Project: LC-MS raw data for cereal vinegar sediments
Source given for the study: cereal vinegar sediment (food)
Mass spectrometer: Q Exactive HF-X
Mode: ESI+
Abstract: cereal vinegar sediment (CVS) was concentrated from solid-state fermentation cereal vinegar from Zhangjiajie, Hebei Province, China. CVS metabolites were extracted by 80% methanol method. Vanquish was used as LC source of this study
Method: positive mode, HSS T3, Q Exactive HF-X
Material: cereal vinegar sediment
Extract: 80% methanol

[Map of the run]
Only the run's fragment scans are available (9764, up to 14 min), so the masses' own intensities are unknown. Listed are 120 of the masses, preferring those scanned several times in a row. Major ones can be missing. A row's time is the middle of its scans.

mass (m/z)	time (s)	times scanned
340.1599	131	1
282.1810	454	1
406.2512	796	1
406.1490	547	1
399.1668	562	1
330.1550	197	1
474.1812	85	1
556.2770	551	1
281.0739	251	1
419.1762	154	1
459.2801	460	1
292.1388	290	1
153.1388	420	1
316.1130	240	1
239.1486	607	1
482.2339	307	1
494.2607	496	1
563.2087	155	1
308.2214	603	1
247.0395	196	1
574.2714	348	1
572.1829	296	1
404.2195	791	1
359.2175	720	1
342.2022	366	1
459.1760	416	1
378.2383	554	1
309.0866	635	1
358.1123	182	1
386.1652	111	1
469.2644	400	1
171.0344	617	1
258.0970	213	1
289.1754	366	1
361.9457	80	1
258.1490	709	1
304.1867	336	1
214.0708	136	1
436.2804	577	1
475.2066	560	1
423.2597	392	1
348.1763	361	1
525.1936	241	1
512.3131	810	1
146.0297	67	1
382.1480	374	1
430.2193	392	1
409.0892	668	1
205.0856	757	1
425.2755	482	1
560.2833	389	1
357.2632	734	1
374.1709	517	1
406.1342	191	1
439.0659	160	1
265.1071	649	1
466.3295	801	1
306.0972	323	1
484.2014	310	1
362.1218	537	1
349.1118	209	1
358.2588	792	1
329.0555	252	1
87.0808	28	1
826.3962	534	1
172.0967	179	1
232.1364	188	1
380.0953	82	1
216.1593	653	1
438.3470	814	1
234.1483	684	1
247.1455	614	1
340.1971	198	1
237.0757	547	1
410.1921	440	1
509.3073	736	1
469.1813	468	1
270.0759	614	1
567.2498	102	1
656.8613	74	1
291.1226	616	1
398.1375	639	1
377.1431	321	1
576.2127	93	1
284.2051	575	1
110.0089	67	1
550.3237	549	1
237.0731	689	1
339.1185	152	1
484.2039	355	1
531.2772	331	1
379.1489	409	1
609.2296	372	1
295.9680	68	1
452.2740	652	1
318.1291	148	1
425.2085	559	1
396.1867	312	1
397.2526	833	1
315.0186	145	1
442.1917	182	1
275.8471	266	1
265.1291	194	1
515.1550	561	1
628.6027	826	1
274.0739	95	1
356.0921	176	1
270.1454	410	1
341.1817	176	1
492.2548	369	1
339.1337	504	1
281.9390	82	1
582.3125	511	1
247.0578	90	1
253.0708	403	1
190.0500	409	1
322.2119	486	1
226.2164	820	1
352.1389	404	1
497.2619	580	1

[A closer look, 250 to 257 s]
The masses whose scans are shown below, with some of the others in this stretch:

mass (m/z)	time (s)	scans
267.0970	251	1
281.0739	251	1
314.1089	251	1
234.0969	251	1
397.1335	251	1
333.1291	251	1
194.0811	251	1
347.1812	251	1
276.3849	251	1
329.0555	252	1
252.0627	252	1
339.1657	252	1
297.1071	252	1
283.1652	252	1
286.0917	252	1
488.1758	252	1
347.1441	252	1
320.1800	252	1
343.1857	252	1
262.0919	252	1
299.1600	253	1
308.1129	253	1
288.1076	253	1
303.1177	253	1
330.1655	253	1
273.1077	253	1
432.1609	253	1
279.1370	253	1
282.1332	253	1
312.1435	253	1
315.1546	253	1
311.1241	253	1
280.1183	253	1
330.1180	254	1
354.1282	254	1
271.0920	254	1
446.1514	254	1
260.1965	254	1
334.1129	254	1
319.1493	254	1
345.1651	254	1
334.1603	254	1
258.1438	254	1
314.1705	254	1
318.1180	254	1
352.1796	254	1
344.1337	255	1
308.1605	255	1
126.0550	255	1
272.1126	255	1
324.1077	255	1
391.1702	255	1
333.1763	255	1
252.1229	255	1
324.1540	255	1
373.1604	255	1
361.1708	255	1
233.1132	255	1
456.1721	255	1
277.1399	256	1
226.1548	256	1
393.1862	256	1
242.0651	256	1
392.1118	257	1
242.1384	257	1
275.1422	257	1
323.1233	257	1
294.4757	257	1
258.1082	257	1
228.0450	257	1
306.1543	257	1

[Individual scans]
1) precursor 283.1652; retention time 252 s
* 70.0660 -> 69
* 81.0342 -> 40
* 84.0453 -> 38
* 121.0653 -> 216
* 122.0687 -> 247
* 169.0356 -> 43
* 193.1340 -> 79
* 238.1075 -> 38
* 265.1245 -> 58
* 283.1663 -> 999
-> Tentative composition C14H23N2O4+. This ion alone may not settle the call.
Peaks: 283.1663: C14H23N2O4+ precursor | 238.1075: C12H16NO4+ loss of C2H7N | 193.1340: C11H17N2O+ loss of C3H6O3 | 121.0653: C8H9O+ | 84.0453: C4H6NO+ | 81.0342: C5H5O+ | 70.0660: C4H8N+

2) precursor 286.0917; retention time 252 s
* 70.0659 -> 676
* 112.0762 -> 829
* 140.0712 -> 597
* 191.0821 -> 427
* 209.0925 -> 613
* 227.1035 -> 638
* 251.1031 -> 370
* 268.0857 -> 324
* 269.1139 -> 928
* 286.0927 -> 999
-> Tentative composition C12H16NO7+. May be an in-source fragment.

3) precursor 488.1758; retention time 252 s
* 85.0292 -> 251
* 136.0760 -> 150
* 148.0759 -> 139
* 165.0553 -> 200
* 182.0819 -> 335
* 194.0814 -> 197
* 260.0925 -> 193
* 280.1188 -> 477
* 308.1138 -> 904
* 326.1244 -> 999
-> Ion formula C21H30NO12+; adduct and structure open.
Peaks: 326.1244: C15H20NO7+ | 308.1138: C15H18NO6+ | 280.1188: C14H18NO5+ | 260.0925: C14H14NO4+ | 194.0814: C10H12NO3+ | 182.0819: C9H12NO3+ | 165.0553: C9H9O3+ | 148.0759: C9H10NO+ | 136.0760: C8H10NO+ | 85.0292: C4H5O2+

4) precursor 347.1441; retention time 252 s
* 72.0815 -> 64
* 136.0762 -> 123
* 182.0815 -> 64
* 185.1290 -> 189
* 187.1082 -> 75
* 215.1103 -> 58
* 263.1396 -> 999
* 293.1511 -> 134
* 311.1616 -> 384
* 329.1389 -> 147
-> By mass alone: 136.0762 C8H10NO+, 72.0815 C4H10N+. No formula scored well. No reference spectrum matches.

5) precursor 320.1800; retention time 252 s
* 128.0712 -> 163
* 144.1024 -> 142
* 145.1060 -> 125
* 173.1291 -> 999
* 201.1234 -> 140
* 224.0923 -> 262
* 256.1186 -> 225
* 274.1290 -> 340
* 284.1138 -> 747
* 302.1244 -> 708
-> No formula scored well. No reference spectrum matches.

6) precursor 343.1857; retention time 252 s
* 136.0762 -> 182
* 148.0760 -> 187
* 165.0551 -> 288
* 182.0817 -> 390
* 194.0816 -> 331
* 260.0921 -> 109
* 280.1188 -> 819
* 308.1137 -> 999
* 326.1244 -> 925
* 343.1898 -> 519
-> By mass alone: 136.0762 C8H10NO+. Often a marker: 136.0762 (tyrosine immonium); isomers are possible. No formula scored well. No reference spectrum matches.

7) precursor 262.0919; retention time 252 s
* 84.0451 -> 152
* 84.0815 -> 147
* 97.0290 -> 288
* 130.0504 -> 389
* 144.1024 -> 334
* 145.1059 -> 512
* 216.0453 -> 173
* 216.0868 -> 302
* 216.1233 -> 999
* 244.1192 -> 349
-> Tentative composition C10H16NO7+. This ion alone may not settle the call.
Peaks: 216.0868: C9H14NO5+ loss of CH2O2 | 144.1024: C7H14NO2+ | 130.0504: C5H8NO3+ | 97.0290: C5H5O2+ | 84.0815: C5H10N+ | 84.0451: C4H6NO+

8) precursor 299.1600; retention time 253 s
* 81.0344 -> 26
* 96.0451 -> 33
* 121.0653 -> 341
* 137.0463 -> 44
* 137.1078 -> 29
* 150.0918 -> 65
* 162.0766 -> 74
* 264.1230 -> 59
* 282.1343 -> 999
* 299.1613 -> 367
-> Ion formula C14H23N2O5+; adduct and structure open.
Peaks: 299.1613: C14H23N2O5+ precursor | 282.1343: C14H20NO5+ loss of NH3 | 162.0766: C6H12NO4+ | 150.0918: C9H12NO+ | 121.0653: C8H9O+

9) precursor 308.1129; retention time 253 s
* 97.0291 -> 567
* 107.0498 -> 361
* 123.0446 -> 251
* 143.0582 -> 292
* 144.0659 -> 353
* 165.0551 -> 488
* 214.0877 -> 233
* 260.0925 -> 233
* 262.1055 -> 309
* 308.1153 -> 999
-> Ion formula C15H18NO6+; adduct and structure open. Class: Carboxylic acids and derivatives.
Peaks: 308.1153: C15H18NO6+ precursor | 260.0925: C14H14NO4+ loss of CH4O2 | 214.0877: C13H12NO2+ loss of C2H6O4 | 165.0551: C9H9O3+ | 144.0659: C6H10NO3+ | 123.0446: C7H7O2+ | 107.0498: C7H7O+ | 97.0291: C5H5O2+

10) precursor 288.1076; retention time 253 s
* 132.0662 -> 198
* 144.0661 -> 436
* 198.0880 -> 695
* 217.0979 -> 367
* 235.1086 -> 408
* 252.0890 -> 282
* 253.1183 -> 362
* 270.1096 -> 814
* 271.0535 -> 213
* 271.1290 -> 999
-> Precursor loses 2 H2O to 252.0890. By mass alone: 144.0661 C6H10NO3+, 132.0662 C5H10NO3+. No formula scored well. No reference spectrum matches.

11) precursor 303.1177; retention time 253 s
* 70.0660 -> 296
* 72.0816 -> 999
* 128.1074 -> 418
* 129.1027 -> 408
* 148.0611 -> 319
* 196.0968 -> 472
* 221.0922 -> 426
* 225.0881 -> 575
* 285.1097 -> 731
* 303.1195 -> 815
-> Tentative composition C12H19N2O7+.
Peaks: 303.1195: C12H19N2O7+ precursor | 285.1097: C12H17N2O6+ loss of H2O | 225.0881: C10H13N2O4+ loss of C2H6O3 | 221.0922: C11H13N2O3+ | 196.0968: C10H14NO3+ | 148.0611: C5H10NO4+ | 129.1027: C6H13N2O+ | 128.1074: C7H14NO+ | 72.0816: C4H10N+ | 70.0660: C4H8N+

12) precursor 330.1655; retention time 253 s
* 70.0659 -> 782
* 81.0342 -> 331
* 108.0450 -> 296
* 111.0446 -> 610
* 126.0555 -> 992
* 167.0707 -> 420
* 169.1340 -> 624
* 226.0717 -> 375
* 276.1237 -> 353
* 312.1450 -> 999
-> By mass alone: 169.1340 C9H17N2O+, 126.0555 C6H8NO2+, 111.0446 C6H7O2+, 108.0450 C6H6NO+, 81.0342 C5H5O+, 70.0659 C4H8N+. Often a marker: 70.0659 (proline immonium); isomers are possible. No formula scored well. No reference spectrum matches.

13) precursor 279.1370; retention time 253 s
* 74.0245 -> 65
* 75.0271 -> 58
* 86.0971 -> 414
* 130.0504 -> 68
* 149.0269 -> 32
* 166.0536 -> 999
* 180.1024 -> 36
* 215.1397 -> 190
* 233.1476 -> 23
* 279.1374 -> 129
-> C11H23N2O4S+; most likely C11H22N2O4S as [M+H]+. No structure assigned. Class: Carboxylic acids and derivatives.
Peaks: 279.1374: C11H23N2O4S+ precursor | 215.1397: C10H19N2O3+ loss of CH4OS | 166.0536: C5H12NO3S+ | 130.0504: C5H8NO3+ | 86.0971: C5H12N+ | 75.0271: C3H7S+ | 74.0245: C2H4NO2+
Structure candidates for C11H22N2O4S [M+H]+, most likely first: Ile-Met(O), CCC(C)C(N)C(=O)NC(CC[S+](C)[O-])C(=O)O (0.39) | CC(C)CC(N)C(=O)NC(CCS(C)=O)C(=O)O (0.18) | other (0.43)

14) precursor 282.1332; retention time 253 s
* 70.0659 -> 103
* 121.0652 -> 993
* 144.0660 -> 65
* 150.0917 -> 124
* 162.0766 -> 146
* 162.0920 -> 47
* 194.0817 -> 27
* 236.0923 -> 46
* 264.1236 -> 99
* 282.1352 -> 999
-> Ion formula C14H20NO5+; adduct and structure open.
Peaks: 282.1352: C14H20NO5+ precursor | 264.1236: C14H18NO4+ loss of H2O | 236.0923: C12H14NO4+ loss of C2H6O | 162.0920: C10H12NO+ | 162.0766: C6H12NO4+ | 150.0917: C9H12NO+ | 144.0660: C6H10NO3+ | 121.0652: C8H9O+ | 70.0659: C4H8N+

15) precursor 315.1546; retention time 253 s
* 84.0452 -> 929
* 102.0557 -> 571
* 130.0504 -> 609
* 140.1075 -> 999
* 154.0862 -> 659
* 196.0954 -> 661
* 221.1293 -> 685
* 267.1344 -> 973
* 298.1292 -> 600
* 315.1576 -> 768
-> Tentative composition C14H23N2O6+.
Peaks: 315.1576: C14H23N2O6+ precursor | 298.1292: C14H20NO6+ loss of NH3 | 267.1344: C13H19N2O4+ loss of CH4O2 | 221.1293: C12H17N2O2+ loss of C2H6O4 | 154.0862: C8H12NO2+ | 140.1075: C8H14NO+ | 130.0504: C5H8NO3+ | 102.0557: C4H8NO2+ | 84.0452: C4H6NO+

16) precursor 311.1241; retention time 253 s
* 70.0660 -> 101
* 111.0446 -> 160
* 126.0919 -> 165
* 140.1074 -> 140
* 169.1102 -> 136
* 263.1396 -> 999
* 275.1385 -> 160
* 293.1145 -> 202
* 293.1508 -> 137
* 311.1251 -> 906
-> Tentative composition C14H19N2O6+. The call may need more than this one scan.

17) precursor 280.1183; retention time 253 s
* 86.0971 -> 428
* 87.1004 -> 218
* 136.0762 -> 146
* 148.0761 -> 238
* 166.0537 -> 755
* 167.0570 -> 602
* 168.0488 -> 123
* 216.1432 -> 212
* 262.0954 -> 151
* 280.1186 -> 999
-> Ion formula C14H18NO5+; adduct and structure open. May be an in-source fragment.

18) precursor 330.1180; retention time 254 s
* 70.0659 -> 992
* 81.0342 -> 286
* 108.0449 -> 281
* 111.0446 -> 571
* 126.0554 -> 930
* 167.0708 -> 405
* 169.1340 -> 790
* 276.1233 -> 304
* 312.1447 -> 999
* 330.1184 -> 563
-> Tentative composition C14H20NO8+. May be an in-source fragment.
Peaks: 330.1184: C14H20NO8+ precursor | 167.0708: C9H11O3+ | 126.0554: C6H8NO2+ | 111.0446: C6H7O2+ | 108.0449: C6H6NO+ | 81.0342: C5H5O+ | 70.0659: C4H8N+

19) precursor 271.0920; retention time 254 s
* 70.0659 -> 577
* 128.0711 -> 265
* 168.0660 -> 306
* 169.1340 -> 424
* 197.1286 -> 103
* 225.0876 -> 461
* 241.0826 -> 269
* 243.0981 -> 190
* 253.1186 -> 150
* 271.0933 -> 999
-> Ion formula C11H15N2O6+; adduct and structure open. Class: Carboxylic acids and derivatives.
Peaks: 271.0933: C11H15N2O6+ precursor | 243.0981: C10H15N2O5+ loss of CO | 241.0826: C10H13N2O5+ loss of CH2O | 225.0876: C10H13N2O4+ loss of CH2O2 | 168.0660: C8H10NO3+ | 128.0711: C6H10NO2+ | 70.0659: C4H8N+

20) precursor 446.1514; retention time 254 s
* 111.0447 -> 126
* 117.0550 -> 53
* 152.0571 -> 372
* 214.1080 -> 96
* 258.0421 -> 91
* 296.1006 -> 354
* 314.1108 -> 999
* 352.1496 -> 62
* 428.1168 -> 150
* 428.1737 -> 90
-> C16H24N5O10+; most likely C16H23N5O10 as [M+H]+. No structure assigned. Class: Purine nucleosides.
Peaks: 314.1108: C11H16N5O6+ | 296.1006: C11H14N5O5+ | 214.1080: C10H16NO4+ | 152.0571: C5H6N5O+ | 117.0550: C5H9O3+ | 111.0447: C6H7O2+
Structure candidates for C16H23N5O10 [M+H]+, most likely first: O=C(CNc1nc2c(ncn2C2OC(CO)C(O)C2O)c(=O)[nH]1)C(O)C(O)C(O)CO (in silico) (0.11) | other (0.89)

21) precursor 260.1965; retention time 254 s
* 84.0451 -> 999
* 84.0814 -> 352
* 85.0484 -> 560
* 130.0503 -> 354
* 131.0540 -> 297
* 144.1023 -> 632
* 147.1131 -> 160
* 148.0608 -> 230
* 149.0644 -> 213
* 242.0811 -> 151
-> C12H26N3O3+; most likely C12H25N3O3 as [M+H]+. No structure assigned. Class: Carboxylic acids and derivatives.
Peaks: 147.1131: C6H15N2O2+ | 144.1023: C7H14NO2+ | 130.0503: C5H8NO3+ | 84.0814: C5H10N+ | 84.0451: C4H6NO+

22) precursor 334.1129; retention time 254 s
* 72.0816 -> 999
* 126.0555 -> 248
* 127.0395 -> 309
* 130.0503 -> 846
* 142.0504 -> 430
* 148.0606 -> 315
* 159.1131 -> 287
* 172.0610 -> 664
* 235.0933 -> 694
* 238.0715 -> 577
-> Tentative composition C13H20NO9+.
Peaks: 238.0715: C11H12NO5+ | 172.0610: C7H10NO4+ | 148.0606: C5H10NO4+ | 142.0504: C6H8NO3+ | 130.0503: C5H8NO3+ | 127.0395: C6H7O3+ | 126.0555: C6H8NO2+ | 72.0816: C4H10N+

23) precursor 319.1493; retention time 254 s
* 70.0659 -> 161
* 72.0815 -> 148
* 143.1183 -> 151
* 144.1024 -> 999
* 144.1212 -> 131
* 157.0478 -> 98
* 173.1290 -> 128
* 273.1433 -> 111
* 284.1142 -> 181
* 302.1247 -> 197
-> C13H23N2O7+; most likely C13H22N2O7 as [M+H]+. No structure assigned. Class: Carboxylic acids and derivatives.
Peaks: 302.1247: C13H20NO7+ loss of NH3 | 284.1142: C13H18NO6+ loss of H2O + NH3 | 173.1290: C8H17N2O2+ | 144.1024: C7H14NO2+ | 143.1183: C7H15N2O+ | 72.0815: C4H10N+ | 70.0659: C4H8N+

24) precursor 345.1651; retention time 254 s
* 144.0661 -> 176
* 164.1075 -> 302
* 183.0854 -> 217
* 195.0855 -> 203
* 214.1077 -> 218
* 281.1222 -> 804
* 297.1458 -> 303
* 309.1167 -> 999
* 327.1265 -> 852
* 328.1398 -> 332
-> Tentative composition C15H25N2O7+. This ion alone may not settle the call.

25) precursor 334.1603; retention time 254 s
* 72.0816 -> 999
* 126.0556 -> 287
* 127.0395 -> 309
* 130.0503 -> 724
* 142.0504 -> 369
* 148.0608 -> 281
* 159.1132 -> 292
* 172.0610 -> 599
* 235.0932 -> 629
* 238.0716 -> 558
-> Tentatively Val-Ser-Glu, CC(C)C(N)C(=O)NC(CO)C(=O)NC(CCC(=O)O)C(=O)O or a related isomer (C13H23N3O7, [M+H]+).
Peaks: 238.0716: C11H12NO5+ | 235.0932: C8H15N2O6+ loss of C5H9NO | 172.0610: C7H10NO4+ | 159.1132: C7H15N2O2+ | 148.0608: C5H10NO4+ | 142.0504: C6H8NO3+ | 130.0503: C5H8NO3+ | 127.0395: C6H7O3+ | 126.0556: C6H8NO2+ | 72.0816: C4H10N+
Structure candidates for C13H23N3O7 [M+H]+, most likely first: Val-Ser-Glu, CC(C)C(N)C(=O)NC(CO)C(=O)NC(CCC(=O)O)C(=O)O (0.16) | other (0.84)

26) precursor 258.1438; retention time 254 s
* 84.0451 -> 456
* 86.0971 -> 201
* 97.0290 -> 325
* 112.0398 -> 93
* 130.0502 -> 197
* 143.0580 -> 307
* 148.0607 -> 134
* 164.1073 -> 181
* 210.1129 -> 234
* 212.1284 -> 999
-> By mass alone: 130.0502 C5H8NO3+, 112.0398 C5H6NO2+, 97.0290 C5H5O2+, 86.0971 C5H12N+, 84.0451 C4H6NO+. Often a marker: 86.0971 (leucine or isoleucine immonium), 84.0451 (glutamate or glutamine fragment); isomers are possible. Ranked ion formulas (unconfirmed): C11H20N3O4+, score 0.10. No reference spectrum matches.

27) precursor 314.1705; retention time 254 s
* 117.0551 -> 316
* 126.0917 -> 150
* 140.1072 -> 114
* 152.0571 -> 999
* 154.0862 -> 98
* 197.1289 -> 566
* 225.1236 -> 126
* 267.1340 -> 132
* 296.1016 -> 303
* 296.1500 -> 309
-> Tentative composition C14H24N3O5+. The call may need more than this one scan.

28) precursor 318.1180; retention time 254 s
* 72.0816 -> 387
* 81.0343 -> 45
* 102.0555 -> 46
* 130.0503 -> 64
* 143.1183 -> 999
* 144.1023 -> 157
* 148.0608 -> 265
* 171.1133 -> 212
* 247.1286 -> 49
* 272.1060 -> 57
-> By mass alone: 171.1133 C8H15N2O2+, 144.1023 C7H14NO2+, 143.1183 C7H15N2O+, 130.0503 C5H8NO3+, 72.0816 C4H10N+. No formula scored well. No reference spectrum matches.

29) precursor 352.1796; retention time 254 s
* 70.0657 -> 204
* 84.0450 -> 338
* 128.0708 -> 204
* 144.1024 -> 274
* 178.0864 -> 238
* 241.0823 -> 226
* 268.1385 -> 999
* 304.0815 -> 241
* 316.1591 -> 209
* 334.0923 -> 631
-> Tentative composition C14H27N2O8+. What was isolated is the M+1 isotope of that ion.

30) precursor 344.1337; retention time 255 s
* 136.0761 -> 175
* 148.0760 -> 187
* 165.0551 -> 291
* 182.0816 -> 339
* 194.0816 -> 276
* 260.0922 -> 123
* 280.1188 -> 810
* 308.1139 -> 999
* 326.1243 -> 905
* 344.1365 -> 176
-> Ion formula C15H22NO8+; adduct and structure open. Class: Carboxylic acids and derivatives.
Peaks: 344.1365: C15H22NO8+ precursor | 326.1243: C15H20NO7+ loss of H2O | 308.1139: C15H18NO6+ loss of 2 H2O | 280.1188: C14H18NO5+ loss of CH2O2 + H2O | 260.0922: C14H14NO4+ | 194.0816: C10H12NO3+ | 182.0816: C9H12NO3+ | 165.0551: C9H9O3+ | 148.0760: C9H10NO+ | 136.0761: C8H10NO+

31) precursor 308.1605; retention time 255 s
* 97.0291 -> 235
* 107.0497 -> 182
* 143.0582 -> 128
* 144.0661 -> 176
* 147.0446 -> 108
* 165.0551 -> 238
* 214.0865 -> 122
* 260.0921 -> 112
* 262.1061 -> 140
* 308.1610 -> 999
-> Best formula C15H21N3O4 as [M+H]+; not identified further.
Peaks: 308.1610: C15H22N3O4+ precursor | 214.0865: C13H12NO2+ | 165.0551: C9H9O3+ | 147.0446: C9H7O2+ | 144.0661: C6H10NO3+ | 107.0497: C7H7O+ | 97.0291: C5H5O2+

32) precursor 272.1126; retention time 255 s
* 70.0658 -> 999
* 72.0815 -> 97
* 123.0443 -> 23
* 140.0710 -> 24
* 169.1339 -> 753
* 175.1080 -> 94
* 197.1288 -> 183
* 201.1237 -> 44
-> Tentative composition C12H18NO6+. May be an in-source fragment.
Peaks: 72.0815: C4H10N+ | 70.0658: C4H8N+

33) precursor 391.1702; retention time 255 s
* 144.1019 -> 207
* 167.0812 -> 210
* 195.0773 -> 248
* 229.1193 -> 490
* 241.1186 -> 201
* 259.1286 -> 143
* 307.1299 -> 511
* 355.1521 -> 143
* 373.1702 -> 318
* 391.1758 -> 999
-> Precursor loses 2 H2O to 355.1521, C5H8O4 to 259.1286, C6H10O5 to 229.1193. No formula scored well. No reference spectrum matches.

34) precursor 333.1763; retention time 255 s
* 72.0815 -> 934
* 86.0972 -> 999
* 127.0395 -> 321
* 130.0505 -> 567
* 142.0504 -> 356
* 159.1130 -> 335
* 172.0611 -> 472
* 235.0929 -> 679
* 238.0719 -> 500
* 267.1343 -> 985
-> By mass alone: 172.0611 C7H10NO4+, 142.0504 C6H8NO3+, 130.0505 C5H8NO3+, 127.0395 C6H7O3+, 86.0972 C5H12N+, 72.0815 C4H10N+. Often a marker: 86.0972 (leucine or isoleucine immonium); isomers are possible. Ranked ion formulas (unconfirmed): C13H25N4O6+, score 0.26. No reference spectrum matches.

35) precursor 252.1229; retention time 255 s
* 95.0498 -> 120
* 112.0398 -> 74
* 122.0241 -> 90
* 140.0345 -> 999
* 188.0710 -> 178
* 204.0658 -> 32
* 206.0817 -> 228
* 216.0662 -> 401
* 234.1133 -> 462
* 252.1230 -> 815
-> Ion formula C13H18NO4+; adduct and structure open.
Peaks: 252.1230: C13H18NO4+ precursor | 234.1133: C13H16NO3+ loss of H2O | 206.0817: C11H12NO3+ loss of C2H6O | 188.0710: C11H10NO2+ | 140.0345: C6H6NO3+ | 122.0241: C6H4NO2+ | 112.0398: C5H6NO2+ | 95.0498: C6H7O+

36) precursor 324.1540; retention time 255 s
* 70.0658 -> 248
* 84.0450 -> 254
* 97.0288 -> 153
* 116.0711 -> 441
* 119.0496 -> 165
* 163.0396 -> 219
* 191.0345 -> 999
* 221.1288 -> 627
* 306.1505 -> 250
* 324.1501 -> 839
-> By mass alone: 116.0711 C5H10NO2+, 97.0288 C5H5O2+, 84.0450 C4H6NO+, 70.0658 C4H8N+. Often a marker: 84.0450 (glutamate or glutamine fragment), 70.0658 (proline immonium); isomers are possible. No formula scored well. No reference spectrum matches.

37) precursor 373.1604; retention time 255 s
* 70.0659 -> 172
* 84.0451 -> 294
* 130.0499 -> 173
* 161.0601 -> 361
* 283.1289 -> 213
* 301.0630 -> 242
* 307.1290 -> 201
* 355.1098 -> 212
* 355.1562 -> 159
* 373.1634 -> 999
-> By mass alone: 130.0499 C5H8NO3+, 84.0451 C4H6NO+, 70.0659 C4H8N+. Often a marker: 84.0451 (glutamate or glutamine fragment), 70.0659 (proline immonium); isomers are possible. No formula scored well. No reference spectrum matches.

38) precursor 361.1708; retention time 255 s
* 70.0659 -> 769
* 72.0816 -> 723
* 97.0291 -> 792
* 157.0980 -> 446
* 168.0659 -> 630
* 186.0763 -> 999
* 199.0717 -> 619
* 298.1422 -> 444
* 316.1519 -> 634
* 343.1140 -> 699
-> Precursor loses CH3NO to 316.1519. Ranked ion formulas (unconfirmed): C14H25N4O7+, score 0.51. Top candidate: [M+H]+ of C14H24N4O7. Assuming C14H25N4O7+: assigned ions: 316.1519 C13H22N3O6+, 298.1422 C13H20N3O5+, 199.0717 C8H11N2O4+, 186.0763 C8H12NO4+, 168.0659 C8H10NO3+, 157.0980 C7H13N2O2+, 97.0291 C5H5O2+, 72.0816 C4H10N+, 70.0659 C4H8N+. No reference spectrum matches.

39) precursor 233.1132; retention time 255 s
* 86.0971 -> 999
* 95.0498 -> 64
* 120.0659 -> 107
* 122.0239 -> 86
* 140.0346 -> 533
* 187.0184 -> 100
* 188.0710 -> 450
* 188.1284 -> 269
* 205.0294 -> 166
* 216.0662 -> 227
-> C9H17N2O5+; most likely C9H16N2O5 as [M+H]+. No structure assigned. Class: Carboxylic acids and derivatives.
Peaks: 140.0346: C6H6NO3+ | 122.0239: C6H4NO2+ | 120.0659: C4H10NO3+ | 95.0498: C6H7O+ | 86.0971: C5H12N+

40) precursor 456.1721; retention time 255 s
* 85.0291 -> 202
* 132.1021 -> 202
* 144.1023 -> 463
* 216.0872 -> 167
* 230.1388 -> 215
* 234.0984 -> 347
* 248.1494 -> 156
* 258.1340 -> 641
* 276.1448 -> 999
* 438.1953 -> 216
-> By mass alone: 144.1023 C7H14NO2+, 132.1021 C6H14NO2+, 85.0291 C4H5O2+. No formula scored well. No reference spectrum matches.

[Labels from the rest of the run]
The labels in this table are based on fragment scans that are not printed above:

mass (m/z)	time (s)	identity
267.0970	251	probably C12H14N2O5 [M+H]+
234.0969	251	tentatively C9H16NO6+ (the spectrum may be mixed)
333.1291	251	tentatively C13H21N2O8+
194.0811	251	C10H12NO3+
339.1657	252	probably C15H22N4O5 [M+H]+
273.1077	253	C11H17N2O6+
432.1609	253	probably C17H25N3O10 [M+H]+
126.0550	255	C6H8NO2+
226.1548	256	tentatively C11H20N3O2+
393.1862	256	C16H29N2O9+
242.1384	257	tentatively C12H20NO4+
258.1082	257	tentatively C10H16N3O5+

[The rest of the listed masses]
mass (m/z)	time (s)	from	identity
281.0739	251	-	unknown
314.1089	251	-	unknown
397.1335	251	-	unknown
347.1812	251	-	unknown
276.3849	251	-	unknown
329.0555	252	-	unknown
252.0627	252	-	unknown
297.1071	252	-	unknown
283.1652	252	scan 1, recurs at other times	tentatively C14H23N2O4+ (perhaps background, or a peak's tail)
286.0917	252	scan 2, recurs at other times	tentatively C12H16NO7+ (perhaps background, or a peak's tail)
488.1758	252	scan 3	C21H30NO12+
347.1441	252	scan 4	unknown
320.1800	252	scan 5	unknown
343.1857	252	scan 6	unknown
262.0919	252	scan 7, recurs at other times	tentatively C10H16NO7+ (perhaps background, or a peak's tail)
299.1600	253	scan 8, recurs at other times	C14H23N2O5+ (perhaps background, or a peak's tail)
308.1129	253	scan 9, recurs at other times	C15H18NO6+ (perhaps background, or a peak's tail)
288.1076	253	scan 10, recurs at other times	unknown (perhaps background, or a peak's tail)
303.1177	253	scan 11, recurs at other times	tentatively C12H19N2O7+ (perhaps background, or a peak's tail)
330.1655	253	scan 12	unknown
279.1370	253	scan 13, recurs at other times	probably C11H22N2O4S [M+H]+ (perhaps background, or a peak's tail)
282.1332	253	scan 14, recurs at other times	C14H20NO5+ (perhaps background, or a peak's tail)
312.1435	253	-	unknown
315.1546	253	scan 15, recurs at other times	tentatively C14H23N2O6+ (perhaps background, or a peak's tail)
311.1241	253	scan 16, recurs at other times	tentatively C14H19N2O6+ (perhaps background, or a peak's tail)
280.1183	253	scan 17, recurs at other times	probably C14H18NO5+ (perhaps background, or a peak's tail)
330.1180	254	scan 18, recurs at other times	tentatively C14H20NO8+ (perhaps background, or a peak's tail)
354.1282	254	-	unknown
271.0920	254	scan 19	C11H15N2O6+
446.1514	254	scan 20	probably C16H23N5O10 [M+H]+
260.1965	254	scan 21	probably C12H25N3O3 [M+H]+
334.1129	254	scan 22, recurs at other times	tentatively C13H20NO9+ (perhaps background, or a peak's tail)
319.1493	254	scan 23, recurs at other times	probably C13H22N2O7 [M+H]+ (perhaps background, or a peak's tail)
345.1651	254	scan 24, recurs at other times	tentatively C15H25N2O7+ (perhaps background, or a peak's tail)
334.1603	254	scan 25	tentatively Val-Ser-Glu or an isomer, C13H23N3O7 [M+H]+
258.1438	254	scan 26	unknown
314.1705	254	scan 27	tentatively C14H24N3O5+
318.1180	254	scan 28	unknown
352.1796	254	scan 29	perhaps an isotope peak of C14H27N2O8+
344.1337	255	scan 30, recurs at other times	C15H22NO8+ (perhaps background, or a peak's tail)
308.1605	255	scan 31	probably C15H21N3O4 [M+H]+
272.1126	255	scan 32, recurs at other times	tentatively C12H18NO6+ (perhaps background, or a peak's tail)
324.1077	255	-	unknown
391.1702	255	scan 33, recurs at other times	unknown (perhaps background, or a peak's tail)
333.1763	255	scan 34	unknown
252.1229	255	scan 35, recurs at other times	C13H18NO4+ (perhaps background, or a peak's tail)
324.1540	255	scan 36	unknown
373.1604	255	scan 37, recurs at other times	unknown (perhaps background, or a peak's tail)
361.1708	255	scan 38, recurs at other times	unknown (perhaps background, or a peak's tail)
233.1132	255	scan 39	probably C9H16N2O5 [M+H]+
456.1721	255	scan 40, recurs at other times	unknown (perhaps background, or a peak's tail)
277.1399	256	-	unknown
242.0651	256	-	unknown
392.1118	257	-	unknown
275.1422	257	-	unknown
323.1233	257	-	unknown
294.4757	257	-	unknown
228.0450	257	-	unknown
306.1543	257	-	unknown